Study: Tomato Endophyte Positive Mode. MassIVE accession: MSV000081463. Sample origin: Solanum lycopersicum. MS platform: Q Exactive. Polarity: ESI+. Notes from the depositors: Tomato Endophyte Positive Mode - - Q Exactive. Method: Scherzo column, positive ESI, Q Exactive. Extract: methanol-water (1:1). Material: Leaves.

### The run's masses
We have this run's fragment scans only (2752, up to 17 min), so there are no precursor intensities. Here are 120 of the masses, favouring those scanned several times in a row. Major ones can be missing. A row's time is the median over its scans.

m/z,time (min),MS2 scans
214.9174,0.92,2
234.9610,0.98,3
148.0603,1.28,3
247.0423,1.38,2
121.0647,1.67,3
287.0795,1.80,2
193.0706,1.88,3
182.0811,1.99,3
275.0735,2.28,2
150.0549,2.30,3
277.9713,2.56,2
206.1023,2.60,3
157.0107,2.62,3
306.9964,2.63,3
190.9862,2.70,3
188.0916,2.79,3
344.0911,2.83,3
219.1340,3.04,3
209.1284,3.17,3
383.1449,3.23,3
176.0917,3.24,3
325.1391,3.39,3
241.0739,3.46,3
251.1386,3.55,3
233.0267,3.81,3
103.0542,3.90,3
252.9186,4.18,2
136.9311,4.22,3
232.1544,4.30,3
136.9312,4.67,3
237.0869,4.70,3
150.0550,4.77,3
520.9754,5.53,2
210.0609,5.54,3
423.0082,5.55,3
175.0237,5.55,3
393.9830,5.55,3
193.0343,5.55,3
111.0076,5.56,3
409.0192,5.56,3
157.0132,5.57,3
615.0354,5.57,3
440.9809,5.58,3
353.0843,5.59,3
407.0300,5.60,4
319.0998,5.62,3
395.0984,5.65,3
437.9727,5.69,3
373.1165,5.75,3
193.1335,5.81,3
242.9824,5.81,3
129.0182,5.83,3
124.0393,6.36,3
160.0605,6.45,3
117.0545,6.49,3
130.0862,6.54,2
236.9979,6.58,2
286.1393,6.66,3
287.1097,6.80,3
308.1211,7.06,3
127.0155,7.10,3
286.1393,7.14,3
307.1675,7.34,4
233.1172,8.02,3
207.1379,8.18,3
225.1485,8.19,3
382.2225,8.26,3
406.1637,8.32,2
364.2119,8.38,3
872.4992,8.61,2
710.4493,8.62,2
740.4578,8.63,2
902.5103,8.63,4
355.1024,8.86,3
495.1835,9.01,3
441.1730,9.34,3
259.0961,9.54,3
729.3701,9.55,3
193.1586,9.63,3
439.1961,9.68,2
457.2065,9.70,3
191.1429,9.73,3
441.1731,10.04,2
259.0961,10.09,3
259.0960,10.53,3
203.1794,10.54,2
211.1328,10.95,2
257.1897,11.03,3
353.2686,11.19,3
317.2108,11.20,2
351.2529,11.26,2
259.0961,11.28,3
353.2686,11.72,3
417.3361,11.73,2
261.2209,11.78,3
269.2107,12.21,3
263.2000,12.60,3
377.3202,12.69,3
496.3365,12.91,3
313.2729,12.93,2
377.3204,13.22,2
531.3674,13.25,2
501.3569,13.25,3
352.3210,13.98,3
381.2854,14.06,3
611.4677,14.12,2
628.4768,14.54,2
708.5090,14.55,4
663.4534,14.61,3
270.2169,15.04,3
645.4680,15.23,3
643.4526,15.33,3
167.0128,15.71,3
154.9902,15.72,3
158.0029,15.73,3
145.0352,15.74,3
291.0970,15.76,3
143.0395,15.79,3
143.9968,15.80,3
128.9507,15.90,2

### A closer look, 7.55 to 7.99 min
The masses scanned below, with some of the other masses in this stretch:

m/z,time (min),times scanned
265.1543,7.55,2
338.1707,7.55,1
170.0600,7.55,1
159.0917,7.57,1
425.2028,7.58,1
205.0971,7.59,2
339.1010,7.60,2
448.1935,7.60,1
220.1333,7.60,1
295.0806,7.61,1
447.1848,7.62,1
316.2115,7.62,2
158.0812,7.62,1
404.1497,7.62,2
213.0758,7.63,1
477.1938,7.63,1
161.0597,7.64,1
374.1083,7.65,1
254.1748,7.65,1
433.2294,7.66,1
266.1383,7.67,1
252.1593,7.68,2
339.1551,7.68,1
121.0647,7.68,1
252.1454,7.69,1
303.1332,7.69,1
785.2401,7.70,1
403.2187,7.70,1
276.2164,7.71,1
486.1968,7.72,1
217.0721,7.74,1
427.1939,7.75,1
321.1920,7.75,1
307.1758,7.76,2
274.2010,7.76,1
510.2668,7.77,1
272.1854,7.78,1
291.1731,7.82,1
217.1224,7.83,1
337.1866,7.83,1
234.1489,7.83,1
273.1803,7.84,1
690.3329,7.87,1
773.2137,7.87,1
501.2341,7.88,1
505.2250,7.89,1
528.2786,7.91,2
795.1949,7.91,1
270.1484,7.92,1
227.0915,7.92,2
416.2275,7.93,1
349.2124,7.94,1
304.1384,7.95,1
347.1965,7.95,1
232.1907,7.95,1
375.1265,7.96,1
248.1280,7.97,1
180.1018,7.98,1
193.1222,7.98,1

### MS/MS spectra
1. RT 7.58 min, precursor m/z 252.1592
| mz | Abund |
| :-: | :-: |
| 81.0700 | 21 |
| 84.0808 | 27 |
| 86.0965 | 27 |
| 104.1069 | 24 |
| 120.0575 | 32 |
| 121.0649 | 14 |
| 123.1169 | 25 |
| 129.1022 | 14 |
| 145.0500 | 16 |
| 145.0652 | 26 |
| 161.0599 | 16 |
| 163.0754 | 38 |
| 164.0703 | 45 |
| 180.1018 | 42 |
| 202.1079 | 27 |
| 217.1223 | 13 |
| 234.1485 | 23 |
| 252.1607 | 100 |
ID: Likely formula C14H21NO3 ([M+H]+, ion C14H22NO3+).
Assigned peaks: 252.1607 C14H22NO3+ precursor; 234.1485 C14H20NO2+; 217.1223 C14H17O2+; 180.1018 C10H14NO2+; 164.0703 C9H10NO2+; 163.0754 C10H11O2+; 123.1169 C9H15+; 121.0649 C8H9O+; 120.0575 C8H8O+•; 104.1069 C5H14NO+; 86.0965 C5H12N+; 84.0808 C5H10N+; 81.0700 C6H9+
Structure candidates for C14H21NO3 [M+H]+, most likely first: CC(C)C(O)CC1NCCc2cc(O)c(O)cc21 (in silico) 11%; 1-(aminomethyl)-3-butyl-3,4-dihydro-1H-isochromene-5,6-diol, CCCCC1Cc2c(ccc(O)c2O)C(CN)O1 3%; CCCC(O)CC1NCCc2cc(O)c(O)cc21 (in silico) 3%; something else 83%

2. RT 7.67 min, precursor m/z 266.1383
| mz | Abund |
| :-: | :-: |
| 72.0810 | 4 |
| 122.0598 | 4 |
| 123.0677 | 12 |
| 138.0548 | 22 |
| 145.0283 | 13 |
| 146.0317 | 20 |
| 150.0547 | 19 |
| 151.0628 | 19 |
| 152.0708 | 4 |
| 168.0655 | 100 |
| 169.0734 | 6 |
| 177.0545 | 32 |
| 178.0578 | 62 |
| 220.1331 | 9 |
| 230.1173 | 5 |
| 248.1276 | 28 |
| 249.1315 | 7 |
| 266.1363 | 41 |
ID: The ion is C14H20NO4+.
Assigned peaks: 266.1363 C14H20NO4+ precursor; 248.1276 C14H18NO3+; 230.1173 C14H16NO2+; 220.1331 C13H18NO2+; 177.0545 C10H9O3+; 168.0655 C8H10NO3+; 152.0708 C8H10NO2+; 151.0628 C8H9NO2+•; 150.0547 C8H8NO2+; 145.0283 C9H5O2+; 138.0548 C7H8NO2+; 123.0677 C7H9NO+•; 72.0810 C4H10N+

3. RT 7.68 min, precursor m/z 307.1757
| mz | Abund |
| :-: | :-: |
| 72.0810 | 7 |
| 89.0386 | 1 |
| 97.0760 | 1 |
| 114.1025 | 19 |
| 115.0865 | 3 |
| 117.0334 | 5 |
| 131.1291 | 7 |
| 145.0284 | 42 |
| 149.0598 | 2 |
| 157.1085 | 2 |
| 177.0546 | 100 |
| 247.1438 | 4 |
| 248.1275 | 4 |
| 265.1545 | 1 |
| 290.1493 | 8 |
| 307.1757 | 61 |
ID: Feruloyl agmatine, C15H22N4O3, [M+H]+, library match (level 2). SMILES COc1cc(C=CC(=O)NCCCCN=C(N)N)ccc1O. Compound class: Phenylpropanoids and polyketides > Cinnamic acids and derivatives.
Assigned peaks: 307.1757 C15H23N4O3+ precursor; 177.0546 C10H9O3+ feruloyl acylium; 145.0284 C9H5O2+; 131.1291 C5H15N4+ from *NCCCCN=C(N)N; 114.1025 C5H12N3+ from *CCCCN=C(N)N; 72.0810 C4H10N+

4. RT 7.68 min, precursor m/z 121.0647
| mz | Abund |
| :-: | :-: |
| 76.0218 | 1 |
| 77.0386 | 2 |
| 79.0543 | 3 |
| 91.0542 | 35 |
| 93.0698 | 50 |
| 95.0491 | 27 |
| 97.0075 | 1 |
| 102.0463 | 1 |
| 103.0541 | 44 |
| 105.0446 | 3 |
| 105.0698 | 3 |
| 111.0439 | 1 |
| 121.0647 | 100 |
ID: The ion is C8H9O+. May be an in-source fragment.
Assigned peaks: 121.0647 C8H9O+ precursor; 103.0541 C8H7+; 95.0491 C6H7O+; 93.0698 C7H9+; 91.0542 C7H7+; 79.0543 C6H7+

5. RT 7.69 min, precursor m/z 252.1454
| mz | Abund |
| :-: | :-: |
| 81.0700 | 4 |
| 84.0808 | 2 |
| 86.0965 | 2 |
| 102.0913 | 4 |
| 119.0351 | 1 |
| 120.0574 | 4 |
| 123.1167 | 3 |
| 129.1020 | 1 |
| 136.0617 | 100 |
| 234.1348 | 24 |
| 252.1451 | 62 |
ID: Likely formula C11H17N5O2 ([M+H]+, ion C11H18N5O2+). Class: Imidazopyrimidines.
Assigned peaks: 252.1451 C11H18N5O2+ precursor; 234.1348 C11H16N5O+; 136.0617 C5H6N5+; 81.0700 C6H9+

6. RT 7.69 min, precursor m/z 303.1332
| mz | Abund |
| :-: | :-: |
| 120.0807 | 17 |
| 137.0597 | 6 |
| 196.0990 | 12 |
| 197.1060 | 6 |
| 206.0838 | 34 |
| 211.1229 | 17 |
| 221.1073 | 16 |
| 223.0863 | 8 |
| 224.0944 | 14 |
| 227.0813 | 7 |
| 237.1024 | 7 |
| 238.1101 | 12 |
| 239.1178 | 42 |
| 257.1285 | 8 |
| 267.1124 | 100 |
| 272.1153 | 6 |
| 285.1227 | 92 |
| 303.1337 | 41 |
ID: Likely formula C16H18N2O4 ([M+H]+, ion C16H19N2O4+).
Assigned peaks: 303.1337 C16H19N2O4+ precursor; 285.1227 C16H17N2O3+; 267.1124 C16H15N2O2+; 257.1285 C15H17N2O2+; 239.1178 C15H15N2O+; 238.1101 C15H14N2O+•; 237.1024 C15H13N2O+; 227.0813 C13H11N2O2+; 224.0944 C14H12N2O+•; 223.0863 C14H11N2O+; 221.1073 C15H13N2+; 211.1229 C14H15N2+; 206.0838 C14H10N2+•; 196.0990 C13H12N2+•; 137.0597 C8H9O2+; 120.0807 C8H10N+

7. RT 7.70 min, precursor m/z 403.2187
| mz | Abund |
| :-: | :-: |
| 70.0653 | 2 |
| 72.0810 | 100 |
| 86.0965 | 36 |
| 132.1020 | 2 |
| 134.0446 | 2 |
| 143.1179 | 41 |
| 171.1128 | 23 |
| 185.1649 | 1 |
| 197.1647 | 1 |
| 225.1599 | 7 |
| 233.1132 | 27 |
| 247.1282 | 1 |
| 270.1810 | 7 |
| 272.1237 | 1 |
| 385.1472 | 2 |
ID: Likely formula C17H30N4O7 ([M+H]+, ion C17H31N4O7+).
Assigned peaks: 270.1810 C13H24N3O3+; 233.1132 C9H17N2O5+; 225.1599 C12H21N2O2+; 171.1128 C8H15N2O2+; 143.1179 C7H15N2O+; 86.0965 C5H12N+; 72.0810 C4H10N+
Structure candidates for C17H30N4O7 [M+H]+, most likely first: CC(C)CC(NC(=O)CN)C(=O)NC(C(=O)NC(CC(=O)O)C(=O)O)C(C)C (in silico) 7%; CCC(C)C(NC(=O)CN)C(=O)NC(C(=O)NC(CC(=O)O)C(=O)O)C(C)C (in silico) 4%; something else 89%

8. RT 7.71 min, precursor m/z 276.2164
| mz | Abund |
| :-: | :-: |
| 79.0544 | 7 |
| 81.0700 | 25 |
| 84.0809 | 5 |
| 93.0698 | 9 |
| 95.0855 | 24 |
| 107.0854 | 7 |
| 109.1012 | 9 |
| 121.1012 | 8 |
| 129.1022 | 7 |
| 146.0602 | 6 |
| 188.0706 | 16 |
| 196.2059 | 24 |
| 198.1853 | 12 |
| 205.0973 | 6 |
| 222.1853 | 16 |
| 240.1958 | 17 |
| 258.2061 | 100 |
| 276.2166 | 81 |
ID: Likely formula C14H29NO4 ([M+H]+, ion C14H30NO4+).
Assigned peaks: 276.2166 C14H30NO4+ precursor; 258.2061 C14H28NO3+; 240.1958 C14H26NO2+; 222.1853 C14H24NO+; 198.1853 C12H24NO+; 196.2059 C13H26N+; 121.1012 C9H13+; 109.1012 C8H13+; 107.0854 C8H11+; 95.0855 C7H11+; 93.0698 C7H9+; 84.0809 C5H10N+; 81.0700 C6H9+; 79.0544 C6H7+

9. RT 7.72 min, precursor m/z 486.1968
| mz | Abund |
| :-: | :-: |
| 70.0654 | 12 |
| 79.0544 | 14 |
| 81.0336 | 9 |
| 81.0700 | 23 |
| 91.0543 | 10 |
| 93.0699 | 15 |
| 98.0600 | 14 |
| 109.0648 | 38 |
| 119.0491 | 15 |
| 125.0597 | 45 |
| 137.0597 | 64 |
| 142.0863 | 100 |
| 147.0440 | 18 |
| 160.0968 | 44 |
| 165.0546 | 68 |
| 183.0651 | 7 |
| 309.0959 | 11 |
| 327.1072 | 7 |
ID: The ion is C22H32NO11+.
Assigned peaks: 327.1072 C15H19O8+; 309.0959 C15H17O7+; 183.0651 C9H11O4+; 165.0546 C9H9O3+; 160.0968 C7H14NO3+; 147.0440 C9H7O2+; 142.0863 C7H12NO2+; 137.0597 C8H9O2+; 125.0597 C7H9O2+; 119.0491 C8H7O+; 109.0648 C7H9O+; 98.0600 C5H8NO+; 93.0699 C7H9+; 91.0543 C7H7+; 81.0700 C6H9+; 81.0336 C5H5O+; 79.0544 C6H7+; 70.0654 C4H8N+

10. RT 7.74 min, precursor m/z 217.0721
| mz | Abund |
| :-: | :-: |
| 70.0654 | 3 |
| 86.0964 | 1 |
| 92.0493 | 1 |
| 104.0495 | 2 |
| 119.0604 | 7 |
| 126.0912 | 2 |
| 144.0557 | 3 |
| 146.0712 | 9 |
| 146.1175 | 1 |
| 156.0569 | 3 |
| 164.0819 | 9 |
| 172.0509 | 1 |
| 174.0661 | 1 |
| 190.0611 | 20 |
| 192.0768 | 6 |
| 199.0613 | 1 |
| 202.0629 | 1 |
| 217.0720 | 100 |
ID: Likely formula C10H8N4O2 ([M+H]+, ion C10H9N4O2+).
Assigned peaks: 217.0720 C10H9N4O2+ precursor; 199.0613 C10H7N4O+; 190.0611 C9H8N3O2+; 174.0661 C9H8N3O+; 172.0509 C9H6N3O+; 146.0712 C8H8N3+; 144.0557 C8H6N3+; 119.0604 C7H7N2+; 104.0495 C7H6N+

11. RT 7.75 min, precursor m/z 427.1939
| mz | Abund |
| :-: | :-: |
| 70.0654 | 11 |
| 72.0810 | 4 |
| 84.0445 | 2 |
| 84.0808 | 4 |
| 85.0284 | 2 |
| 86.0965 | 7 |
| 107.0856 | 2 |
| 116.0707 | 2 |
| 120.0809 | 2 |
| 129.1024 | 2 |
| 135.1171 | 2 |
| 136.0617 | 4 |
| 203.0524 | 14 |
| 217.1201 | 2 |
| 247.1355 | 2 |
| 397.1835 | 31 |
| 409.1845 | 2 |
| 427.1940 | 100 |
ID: Candidate ion formulas, none certain: C17H27N6O7+ 0.36. Neutral losses: CH2O to 397.1835. Fragments with one fitting formula: 136.0617 C5H6N5+, 135.1171 C10H15+, 129.1024 C6H13N2O+, 120.0809 C8H10N+, 116.0707 C5H10NO2+, 107.0856 C8H11+, 86.0965 C5H12N+, 85.0284 C4H5O2+, 84.0808 C5H10N+, 84.0445 C4H6NO+, 72.0810 C4H10N+, 70.0654 C4H8N+. Often a marker: 86.0965 (leucine or isoleucine immonium), 70.0654 (proline immonium); isomers are possible.

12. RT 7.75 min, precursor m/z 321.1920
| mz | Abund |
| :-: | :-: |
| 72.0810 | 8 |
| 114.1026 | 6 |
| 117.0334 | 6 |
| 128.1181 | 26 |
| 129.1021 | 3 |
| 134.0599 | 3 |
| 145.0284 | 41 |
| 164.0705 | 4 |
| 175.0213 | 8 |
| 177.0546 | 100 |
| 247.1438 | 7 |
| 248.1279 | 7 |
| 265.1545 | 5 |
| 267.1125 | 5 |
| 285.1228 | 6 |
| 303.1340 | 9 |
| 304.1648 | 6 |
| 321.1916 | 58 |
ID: Likely formula C16H24N4O3 ([M+H]+, ion C16H25N4O3+). Class: Cinnamic acids and derivatives.
Assigned peaks: 321.1916 C16H25N4O3+ precursor; 304.1648 C16H22N3O3+; 265.1545 C14H21N2O3+; 248.1279 C14H18NO3+; 247.1438 C14H19N2O2+; 177.0546 C10H9O3+; 145.0284 C9H5O2+; 128.1181 C6H14N3+; 117.0334 C8H5O+; 114.1026 C5H12N3+; 72.0810 C4H10N+
Structure candidates for C16H24N4O3 [M+H]+, most likely first: CN=C(N)NCCCCNC(=O)C=Cc1ccc(O)c(OC)c1 (in silico) 20%; something else 80%

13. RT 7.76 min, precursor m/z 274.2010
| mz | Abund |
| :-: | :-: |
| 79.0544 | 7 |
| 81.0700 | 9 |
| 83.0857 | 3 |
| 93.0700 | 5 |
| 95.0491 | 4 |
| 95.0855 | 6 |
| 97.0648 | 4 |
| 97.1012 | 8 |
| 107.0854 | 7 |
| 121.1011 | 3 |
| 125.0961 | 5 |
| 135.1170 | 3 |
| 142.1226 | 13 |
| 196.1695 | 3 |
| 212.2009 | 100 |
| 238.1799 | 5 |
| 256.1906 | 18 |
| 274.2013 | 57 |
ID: Likely formula C14H27NO4 ([M+H]+, ion C14H28NO4+).
Assigned peaks: 274.2013 C14H28NO4+ precursor; 256.1906 C14H26NO3+; 238.1799 C14H24NO2+; 212.2009 C13H26NO+; 142.1226 C8H16NO+; 125.0961 C8H13O+; 107.0854 C8H11+; 97.1012 C7H13+; 95.0855 C7H11+; 93.0700 C7H9+; 81.0700 C6H9+; 79.0544 C6H7+
Structure candidates for C14H27NO4 [M+H]+, most likely first: CC1NC(CCCCCC(O)CC(=O)O)CCC1O (in silico) 15%; something else 85%

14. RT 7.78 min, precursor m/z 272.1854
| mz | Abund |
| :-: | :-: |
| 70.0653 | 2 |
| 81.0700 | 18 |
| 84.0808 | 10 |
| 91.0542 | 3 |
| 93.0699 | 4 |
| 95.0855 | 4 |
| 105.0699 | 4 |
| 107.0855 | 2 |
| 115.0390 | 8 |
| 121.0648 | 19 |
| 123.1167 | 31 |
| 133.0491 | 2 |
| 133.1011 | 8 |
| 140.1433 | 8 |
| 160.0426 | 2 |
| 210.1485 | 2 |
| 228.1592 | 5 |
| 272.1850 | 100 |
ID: Likely formula C14H25NO4 ([M+H]+, ion C14H26NO4+).
Assigned peaks: 272.1850 C14H26NO4+ precursor; 228.1592 C12H22NO3+; 210.1485 C12H20NO2+; 140.1433 C9H18N+; 133.1011 C10H13+; 133.0491 C5H9O4+; 123.1167 C9H15+; 121.0648 C8H9O+; 115.0390 C5H7O3+; 107.0855 C8H11+; 105.0699 C8H9+; 95.0855 C7H11+; 93.0699 C7H9+; 91.0542 C7H7+; 84.0808 C5H10N+; 81.0700 C6H9+; 70.0653 C4H8N+
Structure candidates for C14H25NO4 [M+H]+, most likely first: CC1(C)CC(OC(=O)CCCC(=O)O)CC(C)(C)N1 25%; COC(=O)CCC(=O)OC1CC(C)(C)NC(C)(C)C1 18%; CC(CC(=O)OC1CC(C)(C)NC(C)(C)C1)C(=O)O 4%; something else 53%

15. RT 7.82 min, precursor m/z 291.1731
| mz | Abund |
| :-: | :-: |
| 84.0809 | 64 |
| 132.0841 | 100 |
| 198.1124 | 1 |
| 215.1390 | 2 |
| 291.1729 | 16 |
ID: Likely formula C13H26N2O3S ([M+H]+, ion C13H27N2O3S+). Class: Carboxylic acids and derivatives.
Assigned peaks: 291.1729 C13H27N2O3S+ precursor; 132.0841 C6H14NS+; 84.0809 C5H10N+

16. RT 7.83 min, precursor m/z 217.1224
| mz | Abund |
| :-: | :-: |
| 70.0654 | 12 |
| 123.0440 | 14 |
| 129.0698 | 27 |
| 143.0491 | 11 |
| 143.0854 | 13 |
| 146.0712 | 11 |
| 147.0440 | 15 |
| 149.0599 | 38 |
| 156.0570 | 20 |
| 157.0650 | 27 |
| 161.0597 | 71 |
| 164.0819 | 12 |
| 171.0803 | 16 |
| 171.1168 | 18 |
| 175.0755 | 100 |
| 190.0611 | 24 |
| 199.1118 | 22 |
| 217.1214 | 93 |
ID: Formula only (level 4): ion C14H17O2+; adduct uncertain.
Assigned peaks: 217.1214 C14H17O2+ precursor; 199.1118 C14H15O+; 175.0755 C11H11O2+; 171.1168 C13H15+; 171.0803 C12H11O+; 161.0597 C10H9O2+; 157.0650 C11H9O+; 156.0570 C11H8O+•; 149.0599 C9H9O2+; 147.0440 C9H7O2+; 143.0854 C11H11+; 143.0491 C10H7O+; 129.0698 C10H9+; 123.0440 C7H7O2+

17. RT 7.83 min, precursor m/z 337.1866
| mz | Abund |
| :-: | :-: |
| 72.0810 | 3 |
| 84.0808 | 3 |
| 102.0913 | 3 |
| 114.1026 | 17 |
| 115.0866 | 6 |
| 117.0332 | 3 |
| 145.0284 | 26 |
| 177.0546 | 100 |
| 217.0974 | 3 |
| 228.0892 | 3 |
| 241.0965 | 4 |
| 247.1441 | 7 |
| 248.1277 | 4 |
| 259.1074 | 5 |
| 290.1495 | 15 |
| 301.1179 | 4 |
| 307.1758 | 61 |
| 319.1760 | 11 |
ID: Likely formula C16H24N4O4 ([M+H]+, ion C16H25N4O4+). Class: Cinnamic acids and derivatives.
Assigned peaks: 319.1760 C16H23N4O3+; 307.1758 C15H23N4O3+; 290.1495 C15H20N3O3+; 259.1074 C14H15N2O3+; 248.1277 C14H18NO3+; 247.1441 C14H19N2O2+; 241.0965 C14H13N2O2+; 177.0546 C10H9O3+; 145.0284 C9H5O2+; 115.0866 C5H11N2O+; 114.1026 C5H12N3+

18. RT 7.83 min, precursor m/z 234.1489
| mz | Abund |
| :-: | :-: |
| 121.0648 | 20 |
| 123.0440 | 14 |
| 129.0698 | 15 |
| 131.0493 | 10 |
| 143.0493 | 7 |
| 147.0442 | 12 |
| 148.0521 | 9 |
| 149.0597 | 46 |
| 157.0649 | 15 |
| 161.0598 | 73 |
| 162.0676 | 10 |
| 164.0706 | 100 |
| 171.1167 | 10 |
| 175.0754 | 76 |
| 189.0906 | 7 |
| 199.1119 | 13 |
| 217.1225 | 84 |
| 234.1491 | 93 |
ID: The ion is C14H20NO2+.
Assigned peaks: 234.1491 C14H20NO2+ precursor; 217.1225 C14H17O2+; 199.1119 C14H15O+; 189.0906 C12H13O2+; 175.0754 C11H11O2+; 171.1167 C13H15+; 164.0706 C9H10NO2+; 162.0676 C10H10O2+•; 161.0598 C10H9O2+; 157.0649 C11H9O+; 149.0597 C9H9O2+; 147.0442 C9H7O2+; 131.0493 C9H7O+; 129.0698 C10H9+; 123.0440 C7H7O2+; 121.0648 C8H9O+

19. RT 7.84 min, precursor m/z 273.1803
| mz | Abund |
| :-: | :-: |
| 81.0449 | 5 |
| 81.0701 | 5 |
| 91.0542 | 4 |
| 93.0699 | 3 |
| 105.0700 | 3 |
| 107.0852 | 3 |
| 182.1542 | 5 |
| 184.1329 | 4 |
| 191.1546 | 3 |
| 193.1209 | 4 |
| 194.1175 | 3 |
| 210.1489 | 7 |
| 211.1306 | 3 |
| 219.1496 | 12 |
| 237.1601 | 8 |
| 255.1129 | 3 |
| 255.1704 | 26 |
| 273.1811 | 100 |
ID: Likely formula C13H24N2O4 ([M+H]+, ion C13H25N2O4+).
Assigned peaks: 273.1811 C13H25N2O4+ precursor; 255.1704 C13H23N2O3+; 237.1601 C13H21N2O2+; 219.1496 C13H19N2O+; 210.1489 C12H20NO2+; 194.1175 C11H16NO2+; 191.1546 C12H19N2+; 184.1329 C10H18NO2+; 182.1542 C11H20NO+; 107.0852 C8H11+; 105.0700 C8H9+; 93.0699 C7H9+; 91.0542 C7H7+; 81.0701 C6H9+; 81.0449 C4H5N2+

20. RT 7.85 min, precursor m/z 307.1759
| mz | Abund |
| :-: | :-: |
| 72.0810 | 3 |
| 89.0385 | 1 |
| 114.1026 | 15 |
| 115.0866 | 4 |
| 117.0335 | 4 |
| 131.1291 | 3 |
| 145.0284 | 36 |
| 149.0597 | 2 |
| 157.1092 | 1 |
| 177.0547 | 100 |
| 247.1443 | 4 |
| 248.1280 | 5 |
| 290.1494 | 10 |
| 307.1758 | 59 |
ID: Level 2: Feruloyl agmatine | C15H22N4O3 | [M+H]+ | C(CCN=C(N)N)CNC(=O)C=Cc1ccc(O)c(OC)c1.
Assigned peaks: 307.1758 C15H23N4O3+ precursor; 177.0547 C10H9O3+ feruloyl acylium; 145.0284 C9H5O2+; 131.1291 C5H15N4+ from *NCCCCN=C(N)N; 114.1026 C5H12N3+ from *CCCCN=C(N)N; 72.0810 C4H10N+

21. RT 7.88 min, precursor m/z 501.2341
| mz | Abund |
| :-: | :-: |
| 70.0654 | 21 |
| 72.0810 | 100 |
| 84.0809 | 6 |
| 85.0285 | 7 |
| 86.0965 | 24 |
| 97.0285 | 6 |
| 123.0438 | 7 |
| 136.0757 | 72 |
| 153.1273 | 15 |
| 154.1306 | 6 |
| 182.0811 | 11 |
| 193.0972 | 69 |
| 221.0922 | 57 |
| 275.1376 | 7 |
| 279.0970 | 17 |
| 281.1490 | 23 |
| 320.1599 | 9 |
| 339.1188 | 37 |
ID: Likely formula C25H32N4O7 ([M+H]+, ion C25H33N4O7+).
Assigned peaks: 339.1188 C15H19N2O7+; 320.1599 C16H22N3O4+; 281.1490 C14H21N2O4+; 279.0970 C13H15N2O5+; 221.0922 C11H13N2O3+; 193.0972 C10H13N2O2+; 182.0811 C9H12NO3+; 153.1273 C10H17O+; 136.0757 C8H10NO+; 123.0438 C7H7O2+; 97.0285 C5H5O2+; 86.0965 C5H12N+; 85.0285 C4H5O2+; 84.0809 C5H10N+; 72.0810 C4H10N+; 70.0654 C4H8N+
Structure candidates for C25H32N4O7 [M+H]+, most likely first: CC(C)C(NC(=O)C(Cc1ccc(O)cc1)NC(=O)CN)C(=O)NC(Cc1ccc(O)cc1)C(=O)O (in silico) 22%; something else 78%

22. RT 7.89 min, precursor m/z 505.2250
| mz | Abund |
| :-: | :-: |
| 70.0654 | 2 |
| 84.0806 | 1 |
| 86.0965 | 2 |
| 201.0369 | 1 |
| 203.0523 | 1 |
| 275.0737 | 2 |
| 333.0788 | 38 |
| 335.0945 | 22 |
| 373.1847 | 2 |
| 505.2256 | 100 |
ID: Likely formula C21H38O12 ([M+Na]+, ion C21H38NaO12+). Class: Fatty Acyls.
Assigned peaks: 505.2256 C21H38NaO12+ precursor; 335.0945 C11H20NaO10+; 333.0788 C11H18NaO10+; 275.0737 C9H16NaO8+

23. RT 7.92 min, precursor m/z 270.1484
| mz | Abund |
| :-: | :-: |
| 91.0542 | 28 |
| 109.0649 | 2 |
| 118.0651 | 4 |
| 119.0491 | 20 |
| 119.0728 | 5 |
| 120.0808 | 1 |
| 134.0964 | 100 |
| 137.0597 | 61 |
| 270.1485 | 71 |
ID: The ion is C17H20NO2+.
Assigned peaks: 270.1485 C17H20NO2+ precursor; 137.0597 C8H9O2+; 134.0964 C9H12N+; 119.0491 C8H7O+; 91.0542 C7H7+

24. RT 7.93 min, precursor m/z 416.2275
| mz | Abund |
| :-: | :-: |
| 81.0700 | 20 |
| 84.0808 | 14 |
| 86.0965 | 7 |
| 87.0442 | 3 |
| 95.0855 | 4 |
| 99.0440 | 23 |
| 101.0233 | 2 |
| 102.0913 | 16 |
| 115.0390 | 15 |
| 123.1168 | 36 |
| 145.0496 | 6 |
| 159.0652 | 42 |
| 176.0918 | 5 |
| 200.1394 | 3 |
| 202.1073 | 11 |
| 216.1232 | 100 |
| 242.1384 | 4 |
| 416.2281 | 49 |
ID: Likely formula C20H33NO8 ([M+H]+, ion C20H34NO8+).
Assigned peaks: 416.2281 C20H34NO8+ precursor; 242.1384 C12H20NO4+; 216.1232 C10H18NO4+; 202.1073 C9H16NO4+; 176.0918 C7H14NO4+; 159.0652 C7H11O4+; 145.0496 C6H9O4+; 123.1168 C9H15+; 115.0390 C5H7O3+; 102.0913 C5H12NO+; 99.0440 C5H7O2+; 86.0965 C5H12N+; 84.0808 C5H10N+; 81.0700 C6H9+
Structure candidates for C20H33NO8 [M+H]+, most likely first: COC(=O)CCC(=O)OCCN1C(C)(C)CC(OC(=O)CCC(=O)O)CC1(C)C (in silico) 18%; something else 82%

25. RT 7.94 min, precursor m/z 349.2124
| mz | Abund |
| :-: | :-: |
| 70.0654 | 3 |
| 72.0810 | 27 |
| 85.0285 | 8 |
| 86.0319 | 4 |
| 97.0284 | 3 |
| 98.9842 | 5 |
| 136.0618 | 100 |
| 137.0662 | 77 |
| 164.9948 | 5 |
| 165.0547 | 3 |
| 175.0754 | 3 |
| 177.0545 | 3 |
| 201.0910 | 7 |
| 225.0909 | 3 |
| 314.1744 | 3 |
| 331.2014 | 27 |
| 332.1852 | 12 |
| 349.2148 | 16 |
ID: Neutral losses: NH3 to 332.1852, H2O to 331.2014. Fragments with one fitting formula: 136.0618 C5H6N5+, 85.0285 C4H5O2+, 72.0810 C4H10N+. Often a marker: 136.0618 (protonated adenine); isomers are possible.

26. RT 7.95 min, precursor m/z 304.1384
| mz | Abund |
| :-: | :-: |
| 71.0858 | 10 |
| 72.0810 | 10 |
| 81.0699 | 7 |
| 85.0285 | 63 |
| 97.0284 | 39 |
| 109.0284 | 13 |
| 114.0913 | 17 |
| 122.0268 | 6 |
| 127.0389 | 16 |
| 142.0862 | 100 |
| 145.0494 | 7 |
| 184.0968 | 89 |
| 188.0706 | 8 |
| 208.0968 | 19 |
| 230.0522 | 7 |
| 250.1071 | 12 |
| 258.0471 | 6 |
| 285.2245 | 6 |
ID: Likely formula C13H21NO7 ([M+H]+, ion C13H22NO7+).
Assigned peaks: 250.1071 C13H16NO4+; 208.0968 C11H14NO3+; 188.0706 C11H10NO2+; 184.0968 C9H14NO3+; 145.0494 C6H9O4+; 142.0862 C7H12NO2+; 127.0389 C6H7O3+; 114.0913 C6H12NO+; 109.0284 C6H5O2+; 97.0284 C5H5O2+; 85.0285 C4H5O2+; 81.0699 C6H9+; 72.0810 C4H10N+; 71.0858 C5H11+

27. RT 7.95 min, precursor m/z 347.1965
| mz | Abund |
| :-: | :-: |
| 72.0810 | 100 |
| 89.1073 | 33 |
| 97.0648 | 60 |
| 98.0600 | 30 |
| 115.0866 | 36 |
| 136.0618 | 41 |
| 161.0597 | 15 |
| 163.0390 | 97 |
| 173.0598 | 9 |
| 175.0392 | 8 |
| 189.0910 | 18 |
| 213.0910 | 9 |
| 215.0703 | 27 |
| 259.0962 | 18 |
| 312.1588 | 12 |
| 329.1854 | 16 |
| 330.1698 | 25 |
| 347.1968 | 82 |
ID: Likely formula C19H26N2O4 ([M+H]+, ion C19H27N2O4+).
Assigned peaks: 347.1968 C19H27N2O4+ precursor; 330.1698 C19H24NO4+; 329.1854 C19H25N2O3+; 312.1588 C19H22NO3+; 259.0962 C15H15O4+; 215.0703 C13H11O3+; 213.0910 C14H13O2+; 189.0910 C12H13O2+; 175.0392 C10H7O3+; 173.0598 C11H9O2+; 163.0390 C9H7O3+; 161.0597 C10H9O2+; 115.0866 C5H11N2O+; 98.0600 C5H8NO+; 97.0648 C6H9O+; 89.1073 C4H13N2+; 72.0810 C4H10N+

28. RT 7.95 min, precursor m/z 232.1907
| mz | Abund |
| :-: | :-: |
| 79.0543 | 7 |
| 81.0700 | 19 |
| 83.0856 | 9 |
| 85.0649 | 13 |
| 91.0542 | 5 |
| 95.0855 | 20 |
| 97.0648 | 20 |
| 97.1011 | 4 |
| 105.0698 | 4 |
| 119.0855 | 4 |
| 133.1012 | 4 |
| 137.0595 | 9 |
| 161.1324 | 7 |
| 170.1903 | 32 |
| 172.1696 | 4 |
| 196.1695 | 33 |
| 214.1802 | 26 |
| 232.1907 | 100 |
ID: Likely formula C12H25NO3 ([M+H]+, ion C12H26NO3+).
Assigned peaks: 232.1907 C12H26NO3+ precursor; 214.1802 C12H24NO2+; 196.1695 C12H22NO+; 172.1696 C10H22NO+; 170.1903 C11H24N+; 161.1324 C12H17+; 133.1012 C10H13+; 119.0855 C9H11+; 105.0698 C8H9+; 97.1011 C7H13+; 97.0648 C6H9O+; 95.0855 C7H11+; 91.0542 C7H7+; 85.0649 C5H9O+; 83.0856 C6H11+; 81.0700 C6H9+; 79.0543 C6H7+

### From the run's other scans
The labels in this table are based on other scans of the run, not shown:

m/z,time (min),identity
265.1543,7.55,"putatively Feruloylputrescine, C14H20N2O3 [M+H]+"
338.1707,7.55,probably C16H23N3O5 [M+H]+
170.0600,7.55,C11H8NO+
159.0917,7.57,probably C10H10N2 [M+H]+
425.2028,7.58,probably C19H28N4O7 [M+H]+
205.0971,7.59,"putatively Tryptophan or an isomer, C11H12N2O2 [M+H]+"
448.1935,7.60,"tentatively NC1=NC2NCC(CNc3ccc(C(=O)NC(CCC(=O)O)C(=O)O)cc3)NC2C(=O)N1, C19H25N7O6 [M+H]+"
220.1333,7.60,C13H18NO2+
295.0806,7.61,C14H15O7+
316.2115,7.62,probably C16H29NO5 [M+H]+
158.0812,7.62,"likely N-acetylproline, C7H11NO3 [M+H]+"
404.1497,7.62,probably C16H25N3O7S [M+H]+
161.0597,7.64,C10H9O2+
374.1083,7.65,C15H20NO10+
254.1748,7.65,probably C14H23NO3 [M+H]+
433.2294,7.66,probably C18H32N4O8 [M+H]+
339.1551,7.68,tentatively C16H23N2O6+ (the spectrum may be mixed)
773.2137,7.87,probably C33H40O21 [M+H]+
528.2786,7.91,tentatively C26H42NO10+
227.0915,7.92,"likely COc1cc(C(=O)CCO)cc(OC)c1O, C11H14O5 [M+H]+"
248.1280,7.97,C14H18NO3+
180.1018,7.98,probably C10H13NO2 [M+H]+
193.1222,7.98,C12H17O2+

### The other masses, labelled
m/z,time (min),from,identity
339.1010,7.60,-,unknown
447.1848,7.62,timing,probably [M+Na]+ of the molecule that gives 425.2028 (C19H28N4O7)
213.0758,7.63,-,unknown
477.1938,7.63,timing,probably [M+2Na-H]+ of the molecule that gives 433.2294 (C18H32N4O8)
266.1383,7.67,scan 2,C14H20NO4+
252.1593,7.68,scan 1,probably C14H21NO3 [M+H]+
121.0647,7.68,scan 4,C8H9O+
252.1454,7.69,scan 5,probably C11H17N5O2 [M+H]+
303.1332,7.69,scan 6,probably C16H18N2O4 [M+H]+
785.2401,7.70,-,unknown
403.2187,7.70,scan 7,probably C17H30N4O7 [M+H]+
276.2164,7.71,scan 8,probably C14H29NO4 [M+H]+
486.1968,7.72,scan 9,C22H32NO11+
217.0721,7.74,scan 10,probably C10H8N4O2 [M+H]+
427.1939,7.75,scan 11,unknown
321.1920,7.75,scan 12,probably C16H24N4O3 [M+H]+
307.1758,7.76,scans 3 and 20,"putatively Feruloyl agmatine, C15H22N4O3 [M+H]+"
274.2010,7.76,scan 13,probably C14H27NO4 [M+H]+
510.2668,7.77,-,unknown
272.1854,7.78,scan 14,probably C14H25NO4 [M+H]+
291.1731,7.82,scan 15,probably C13H26N2O3S [M+H]+
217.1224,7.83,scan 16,C14H17O2+
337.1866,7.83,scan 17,probably C16H24N4O4 [M+H]+
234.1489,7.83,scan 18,C14H20NO2+
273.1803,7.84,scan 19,probably C13H24N2O4 [M+H]+
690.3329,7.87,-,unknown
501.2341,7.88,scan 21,probably C25H32N4O7 [M+H]+
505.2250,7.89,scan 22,probably C21H38O12 [M+Na]+
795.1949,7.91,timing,probably [M+Na]+ of the molecule that gives 773.2137 (C33H40O21)
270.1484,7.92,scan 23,C17H20NO2+
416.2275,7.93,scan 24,probably C20H33NO8 [M+H]+
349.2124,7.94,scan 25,unknown
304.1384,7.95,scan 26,probably C13H21NO7 [M+H]+
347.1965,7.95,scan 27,probably C19H26N2O4 [M+H]+
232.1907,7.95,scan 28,probably C12H25NO3 [M+H]+
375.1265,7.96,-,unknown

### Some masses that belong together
- At 7.58 min, 2 masses probably come from one molecule, C19H28N4O7: 425.2028 [M+H]+ and 447.1848 [M+Na]+.
- At 7.66 min, 2 masses probably come from one molecule, C18H32N4O8: 433.2294 [M+H]+ and 477.1938 [M+2Na-H]+.
- At 7.87 min, 2 masses probably come from one molecule, C33H40O21: 773.2137 [M+H]+ and 795.1949 [M+Na]+.